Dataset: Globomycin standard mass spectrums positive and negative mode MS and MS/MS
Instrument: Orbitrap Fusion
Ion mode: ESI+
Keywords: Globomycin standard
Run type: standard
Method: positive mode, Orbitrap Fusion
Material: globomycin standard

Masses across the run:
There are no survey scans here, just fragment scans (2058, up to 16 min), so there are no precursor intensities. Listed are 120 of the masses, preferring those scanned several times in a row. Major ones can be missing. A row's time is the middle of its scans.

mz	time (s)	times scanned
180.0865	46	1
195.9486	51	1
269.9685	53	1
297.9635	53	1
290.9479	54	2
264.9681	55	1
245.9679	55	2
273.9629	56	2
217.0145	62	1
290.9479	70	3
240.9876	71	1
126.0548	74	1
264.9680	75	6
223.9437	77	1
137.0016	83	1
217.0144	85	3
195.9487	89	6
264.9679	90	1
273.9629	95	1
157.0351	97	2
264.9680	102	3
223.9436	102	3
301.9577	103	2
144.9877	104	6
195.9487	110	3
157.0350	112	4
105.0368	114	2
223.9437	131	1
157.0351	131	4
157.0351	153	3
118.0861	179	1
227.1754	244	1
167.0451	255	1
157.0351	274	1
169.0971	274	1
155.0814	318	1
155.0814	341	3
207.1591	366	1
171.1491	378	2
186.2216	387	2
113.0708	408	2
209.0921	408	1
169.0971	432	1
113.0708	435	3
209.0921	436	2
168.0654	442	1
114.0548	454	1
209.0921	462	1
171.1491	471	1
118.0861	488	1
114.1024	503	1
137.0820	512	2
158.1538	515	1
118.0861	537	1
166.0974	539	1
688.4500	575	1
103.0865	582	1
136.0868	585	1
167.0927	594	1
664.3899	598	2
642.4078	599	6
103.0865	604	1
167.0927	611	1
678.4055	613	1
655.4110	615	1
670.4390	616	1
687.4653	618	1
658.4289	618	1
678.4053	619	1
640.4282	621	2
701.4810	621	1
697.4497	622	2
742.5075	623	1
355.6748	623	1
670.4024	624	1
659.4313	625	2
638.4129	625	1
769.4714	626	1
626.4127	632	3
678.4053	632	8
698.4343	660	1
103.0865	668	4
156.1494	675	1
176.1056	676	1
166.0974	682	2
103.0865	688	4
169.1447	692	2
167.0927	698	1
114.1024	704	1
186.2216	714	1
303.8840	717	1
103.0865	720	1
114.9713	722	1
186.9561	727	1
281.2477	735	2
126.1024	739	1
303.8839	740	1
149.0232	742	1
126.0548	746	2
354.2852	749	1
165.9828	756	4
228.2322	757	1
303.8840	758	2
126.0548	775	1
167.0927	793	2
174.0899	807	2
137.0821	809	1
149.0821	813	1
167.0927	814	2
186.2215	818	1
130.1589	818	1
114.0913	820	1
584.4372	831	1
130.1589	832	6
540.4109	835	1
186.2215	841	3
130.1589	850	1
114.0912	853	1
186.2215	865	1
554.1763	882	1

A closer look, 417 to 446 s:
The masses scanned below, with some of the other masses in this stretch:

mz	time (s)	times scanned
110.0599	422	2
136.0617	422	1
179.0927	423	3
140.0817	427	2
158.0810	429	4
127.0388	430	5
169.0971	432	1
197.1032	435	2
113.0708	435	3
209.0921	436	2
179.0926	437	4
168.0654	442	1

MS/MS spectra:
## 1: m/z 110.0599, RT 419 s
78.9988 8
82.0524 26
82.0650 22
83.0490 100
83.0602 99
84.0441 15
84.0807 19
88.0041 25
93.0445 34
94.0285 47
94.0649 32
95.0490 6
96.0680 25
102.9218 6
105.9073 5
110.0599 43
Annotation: Tentative composition C6H8NO+.

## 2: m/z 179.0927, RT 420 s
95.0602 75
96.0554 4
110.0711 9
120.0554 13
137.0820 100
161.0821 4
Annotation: The ion is C8H11N4O+. (p = 1.00).
Peak formulas, by exact mass:
- 161.0821 C8H9N4+ loss of H2O
- 137.0820 C6H9N4+ loss of C2H2O
- 120.0554 C6H6N3+ loss of C2H5NO
- 110.0711 C5H8N3+ loss of C3H3NO
- 96.0554 C4H6N3+ loss of C4H5NO
- 95.0602 C5H7N2+ loss of C3H4N2O

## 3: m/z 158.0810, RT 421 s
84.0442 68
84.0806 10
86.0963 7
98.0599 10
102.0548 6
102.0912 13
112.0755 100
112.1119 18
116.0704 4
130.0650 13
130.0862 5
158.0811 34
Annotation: The ion is C7H12NO3+. (p = 1.00). Likely class: Carboxylic acids and derivatives.
Peak formulas, by exact mass:
- 158.0811 C7H12NO3+ precursor
- 130.0862 C6H12NO2+ loss of CO
- 116.0704 C5H10NO2+ loss of C2H2O
- 112.0755 C6H10NO+ loss of CH2O2
- 102.0912 C5H12NO+ loss of C2O2
- 102.0548 C4H8NO2+ loss of C3H4O
- 98.0599 C5H8NO+ loss of C2H4O2
- 86.0963 C5H12N+ loss of C2O3
- 84.0806 C5H10N+ loss of C2H2O3
- 84.0442 C4H6NO+ loss of C3H6O2
Possible structures (probability):
- 2-(ethylamino)pentanedioic acid, CCNC(CCC(=O)O)C(=O)O as [M+H-H2O]+, p=10%
- 1-ethyl-5-oxopyrrolidine-2-carboxylic acid, CCN1C(=O)CCC1C(=O)O as [M+H]+, p=6%
- something else, p=84%

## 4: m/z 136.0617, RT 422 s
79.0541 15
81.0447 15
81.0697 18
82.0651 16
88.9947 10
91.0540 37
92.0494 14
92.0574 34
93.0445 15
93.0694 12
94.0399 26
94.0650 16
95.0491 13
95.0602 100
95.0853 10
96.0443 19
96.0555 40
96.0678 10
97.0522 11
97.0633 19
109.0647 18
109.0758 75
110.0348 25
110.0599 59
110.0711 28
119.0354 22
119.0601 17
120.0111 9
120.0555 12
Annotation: Tentative composition C5H6N5+. Much of the strong signal is not assigned to this ion.

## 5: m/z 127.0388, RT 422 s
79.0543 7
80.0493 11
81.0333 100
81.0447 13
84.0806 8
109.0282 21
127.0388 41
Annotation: The ion is C6H7O3+. (p = 1.00).
Peak formulas, by exact mass:
- 127.0388 C6H7O3+ precursor
- 109.0282 C6H5O2+ loss of H2O
- 81.0333 C5H5O+ loss of CH2O2

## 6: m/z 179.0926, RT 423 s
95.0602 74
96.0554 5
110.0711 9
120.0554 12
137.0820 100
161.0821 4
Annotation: The ion is C8H11N4O+. (p = 1.00).
Peak formulas, by exact mass:
- 161.0821 C8H9N4+ loss of H2O
- 137.0820 C6H9N4+ loss of C2H2O
- 120.0554 C6H6N3+ loss of C2H5NO
- 110.0711 C5H8N3+ loss of C3H3NO
- 96.0554 C4H6N3+ loss of C4H5NO
- 95.0602 C5H7N2+ loss of C3H4N2O

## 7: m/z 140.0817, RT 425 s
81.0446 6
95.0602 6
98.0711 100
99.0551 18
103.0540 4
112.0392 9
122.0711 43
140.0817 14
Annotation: Likely formula C6H9N3O ([M+H]+, ion C6H10N3O+). (p = 0.91). Likely class: Organonitrogen compounds.
Peak formulas, by exact mass:
- 140.0817 C6H10N3O+ precursor
- 122.0711 C6H8N3+ loss of H2O
- 99.0551 C4H7N2O+ loss of C2H3N
- 98.0711 C4H8N3+ loss of C2H2O
- 95.0602 C5H7N2+ loss of CH3NO
- 81.0446 C4H5N2+ loss of C2H5NO
Possible structures for C6H9N3O [M+H]+ (probability):
- N-(2-methylpyrazol-3-yl)acetamide, CC(=O)Nc1ccnn1C, p=21%
- 4-Amino-5-hydroxymethyl-2-methylpyrimidine, Cc1ncc(CO)c(=N)[nH]1, p=6%
- something else, p=73%

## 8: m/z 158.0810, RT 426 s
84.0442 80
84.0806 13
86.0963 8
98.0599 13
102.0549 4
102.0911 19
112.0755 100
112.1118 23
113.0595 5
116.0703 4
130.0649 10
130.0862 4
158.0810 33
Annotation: The ion is C7H12NO3+. (p = 1.00).
Peak formulas, by exact mass:
- 158.0810 C7H12NO3+ precursor
- 130.0862 C6H12NO2+ loss of CO
- 116.0703 C5H10NO2+ loss of C2H2O
- 113.0595 C6H9O2+ loss of CH3NO
- 112.0755 C6H10NO+ loss of CH2O2
- 102.0911 C5H12NO+ loss of C2O2
- 102.0549 C4H8NO2+ loss of C3H4O
- 98.0599 C5H8NO+ loss of C2H4O2
- 86.0963 C5H12N+ loss of C2O3
- 84.0806 C5H10N+ loss of C2H2O3
- 84.0442 C4H6NO+ loss of C3H6O2
Possible structures (probability):
- 2-(ethylamino)pentanedioic acid, CCNC(CCC(=O)O)C(=O)O as [M+H-H2O]+, p=10%
- 1-ethyl-5-oxopyrrolidine-2-carboxylic acid, CCN1C(=O)CCC1C(=O)O as [M+H]+, p=6%
- something else, p=84%

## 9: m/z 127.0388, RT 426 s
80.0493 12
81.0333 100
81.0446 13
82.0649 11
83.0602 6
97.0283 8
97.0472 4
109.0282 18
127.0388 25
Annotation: The ion is C6H7O3+. (p = 1.00).
Peak formulas, by exact mass:
- 127.0388 C6H7O3+ precursor
- 109.0282 C6H5O2+ loss of H2O
- 97.0283 C5H5O2+ loss of CH2O
- 81.0333 C5H5O+ loss of CH2O2

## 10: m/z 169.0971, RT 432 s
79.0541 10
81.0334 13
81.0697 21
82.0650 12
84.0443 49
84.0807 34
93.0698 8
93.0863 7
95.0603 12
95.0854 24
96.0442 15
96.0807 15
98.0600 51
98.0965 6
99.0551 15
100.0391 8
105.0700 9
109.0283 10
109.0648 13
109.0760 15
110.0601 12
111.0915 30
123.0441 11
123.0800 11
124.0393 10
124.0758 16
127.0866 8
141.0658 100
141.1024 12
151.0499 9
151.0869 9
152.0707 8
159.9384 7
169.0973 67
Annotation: Likely formula C8H12N2O2 ([M+H]+, ion C8H13N2O2+). (p = 0.85).
Peak formulas, by exact mass:
- 169.0973 C8H13N2O2+ precursor
- 152.0707 C8H10NO2+ loss of NH3
- 151.0869 C8H11N2O+ loss of H2O
- 141.1024 C7H13N2O+ loss of CO
- 141.0658 C6H9N2O2+ loss of C2H4
- 127.0866 C6H11N2O+ loss of C2H2O
- 124.0758 C7H10NO+ loss of CH3NO
- 124.0393 C6H6NO2+ loss of C2H7N
- 123.0441 C7H7O2+ loss of CH6N2
- 111.0915 C6H11N2+ loss of C2H2O2
- 110.0601 C6H8NO+ loss of C2H5NO
- 109.0760 C6H9N2+ loss of C2H4O2
- 109.0648 C7H9O+ loss of CH4N2O
- 109.0283 C6H5O2+ loss of C2H8N2
- 100.0391 C4H6NO2+ loss of C4H7N
- 99.0551 C4H7N2O+ loss of C4H6O
- 98.0965 C6H12N+ loss of C2HNO2
- 98.0600 C5H8NO+ loss of C3H5NO
- 96.0807 C6H10N+ loss of C2H3NO2
- 96.0442 C5H6NO+ loss of C3H7NO
- 95.0854 C7H11+ loss of CH2N2O2
- 95.0603 C5H7N2+ loss of C3H6O2
- 93.0698 C7H9+ loss of CH4N2O2
- 84.0807 C5H10N+ loss of C3H3NO2
- 84.0443 C4H6NO+ loss of C4H7NO
- 82.0650 C5H8N+ loss of C3H5NO2
- 81.0697 C6H9+ loss of C2H4N2O2
- 81.0334 C5H5O+ loss of C3H8N2O
- 79.0541 C6H7+ loss of C2H6N2O2
Possible structures for C8H12N2O2 [M+H]+ (probability):
- Hexamethylene diisocyanate, O=C=NCCCCCCN=C=O, p=39%
- Cyclo(-Ala-Pro), CC1N=C(O)C2CCCN2C1=O, p=3%
- something else, p=58%

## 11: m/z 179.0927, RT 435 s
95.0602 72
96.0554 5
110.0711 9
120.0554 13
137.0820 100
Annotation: The ion is C8H11N4O+. (p = 1.00).
Peak formulas, by exact mass:
- 137.0820 C6H9N4+ loss of C2H2O
- 120.0554 C6H6N3+ loss of C2H5NO
- 110.0711 C5H8N3+ loss of C3H3NO
- 96.0554 C4H6N3+ loss of C4H5NO
- 95.0602 C5H7N2+ loss of C3H4N2O

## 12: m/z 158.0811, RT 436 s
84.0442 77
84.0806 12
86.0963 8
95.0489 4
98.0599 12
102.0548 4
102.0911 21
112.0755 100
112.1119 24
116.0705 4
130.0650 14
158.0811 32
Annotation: The ion is C7H12NO3+. (p = 1.00). Likely class: Carboxylic acids and derivatives.
Peak formulas, by exact mass:
- 158.0811 C7H12NO3+ precursor
- 116.0705 C5H10NO2+ loss of C2H2O
- 112.0755 C6H10NO+ loss of CH2O2
- 102.0911 C5H12NO+ loss of C2O2
- 102.0548 C4H8NO2+ loss of C3H4O
- 98.0599 C5H8NO+ loss of C2H4O2
- 95.0489 C6H7O+ loss of CH5NO2
- 86.0963 C5H12N+ loss of C2O3
- 84.0806 C5H10N+ loss of C2H2O3
- 84.0442 C4H6NO+ loss of C3H6O2
Possible structures (probability):
- 2-(ethylamino)pentanedioic acid, CCNC(CCC(=O)O)C(=O)O as [M+H-H2O]+, p=10%
- 1-ethyl-5-oxopyrrolidine-2-carboxylic acid, CCN1C(=O)CCC1C(=O)O as [M+H]+, p=6%
- something else, p=84%

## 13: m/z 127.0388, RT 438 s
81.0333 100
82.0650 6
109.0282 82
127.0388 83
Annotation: The ion is C6H7O3+. (p = 1.00). Likely class: Phenols.
Peak formulas, by exact mass:
- 127.0388 C6H7O3+ precursor
- 109.0282 C6H5O2+ loss of H2O
- 81.0333 C5H5O+ loss of CH2O2

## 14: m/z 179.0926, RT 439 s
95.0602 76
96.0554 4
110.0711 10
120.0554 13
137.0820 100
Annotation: The ion is C8H11N4O+. (p = 1.00).
Peak formulas, by exact mass:
- 137.0820 C6H9N4+ loss of C2H2O
- 120.0554 C6H6N3+ loss of C2H5NO
- 110.0711 C5H8N3+ loss of C3H3NO
- 96.0554 C4H6N3+ loss of C4H5NO
- 95.0602 C5H7N2+ loss of C3H4N2O

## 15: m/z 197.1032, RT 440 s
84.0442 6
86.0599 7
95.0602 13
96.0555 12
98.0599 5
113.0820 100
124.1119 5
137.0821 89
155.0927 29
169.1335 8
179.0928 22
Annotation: Likely formula C8H12N4O2 ([M+H]+, ion C8H13N4O2+). (p = 0.96).
Peak formulas, by exact mass:
- 179.0928 C8H11N4O+ loss of H2O
- 155.0927 C6H11N4O+ loss of C2H2O
- 137.0821 C6H9N4+ loss of C2H4O2
- 113.0820 C4H9N4+ loss of C4H4O2
- 98.0599 C5H8NO+ loss of C3H5N3O
- 96.0555 C4H6N3+
- 95.0602 C5H7N2+
- 86.0599 C4H8NO+
- 84.0442 C4H6NO+

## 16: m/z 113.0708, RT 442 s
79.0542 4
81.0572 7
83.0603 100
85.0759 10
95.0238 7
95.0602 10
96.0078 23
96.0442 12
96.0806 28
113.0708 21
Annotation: Likely formula C5H8N2O ([M+H]+, ion C5H9N2O+). (p = 0.80).
Peak formulas, by exact mass:
- 113.0708 C5H9N2O+ precursor
- 96.0442 C5H6NO+ loss of NH3
- 95.0602 C5H7N2+ loss of H2O
- 85.0759 C4H9N2+ loss of CO
- 83.0603 C4H7N2+ loss of CH2O

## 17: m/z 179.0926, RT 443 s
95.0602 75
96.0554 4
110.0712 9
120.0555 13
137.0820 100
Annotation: The ion is C8H11N4O+. (p = 1.00).
Peak formulas, by exact mass:
- 137.0820 C6H9N4+ loss of C2H2O
- 120.0555 C6H6N3+ loss of C2H5NO
- 110.0712 C5H8N3+ loss of C3H3NO
- 96.0554 C4H6N3+ loss of C4H5NO
- 95.0602 C5H7N2+ loss of C3H4N2O

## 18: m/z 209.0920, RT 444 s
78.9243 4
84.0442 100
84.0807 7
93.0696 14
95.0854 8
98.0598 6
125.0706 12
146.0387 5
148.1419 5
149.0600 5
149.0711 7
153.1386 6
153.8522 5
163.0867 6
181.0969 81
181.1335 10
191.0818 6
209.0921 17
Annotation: The ion is C10H13N2O3+. (p = 0.99).
Peak formulas, by exact mass:
- 209.0921 C10H13N2O3+ precursor
- 191.0818 C10H11N2O2+ loss of H2O
- 181.0969 C9H13N2O2+ loss of CO
- 163.0867 C9H11N2O+ loss of CH2O2
- 149.0711 C8H9N2O+ loss of C2H4O2
- 149.0600 C9H9O2+ loss of CH4N2O
- 125.0706 C6H9N2O+ loss of C4H4O2
- 98.0598 C5H8NO+
- 95.0854 C7H11+
- 93.0696 C7H9+
- 84.0807 C5H10N+
- 84.0442 C4H6NO+

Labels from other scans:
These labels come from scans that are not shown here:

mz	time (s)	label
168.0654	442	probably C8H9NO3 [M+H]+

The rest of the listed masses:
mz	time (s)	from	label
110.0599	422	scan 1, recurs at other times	tentatively C6H8NO+ (perhaps background, or a peak's tail)
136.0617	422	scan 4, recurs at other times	tentatively C5H6N5+ (the spectrum may be mixed) (perhaps background, or a peak's tail)
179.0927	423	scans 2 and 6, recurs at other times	C8H11N4O+ (perhaps background, or a peak's tail)
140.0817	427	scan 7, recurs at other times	probably C6H9N3O [M+H]+ (perhaps background, or a peak's tail)
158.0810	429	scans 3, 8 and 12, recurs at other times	C7H12NO3+ (perhaps background, or a peak's tail)
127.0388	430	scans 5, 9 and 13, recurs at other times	C6H7O3+ (perhaps background, or a peak's tail)
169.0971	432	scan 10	probably C8H12N2O2 [M+H]+
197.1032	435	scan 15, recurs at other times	probably C8H12N4O2 [M+H]+ (perhaps background, or a peak's tail)
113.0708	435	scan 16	probably C5H8N2O [M+H]+
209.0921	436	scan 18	C10H13N2O3+
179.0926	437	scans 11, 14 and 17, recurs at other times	C8H11N4O+ (perhaps background, or a peak's tail)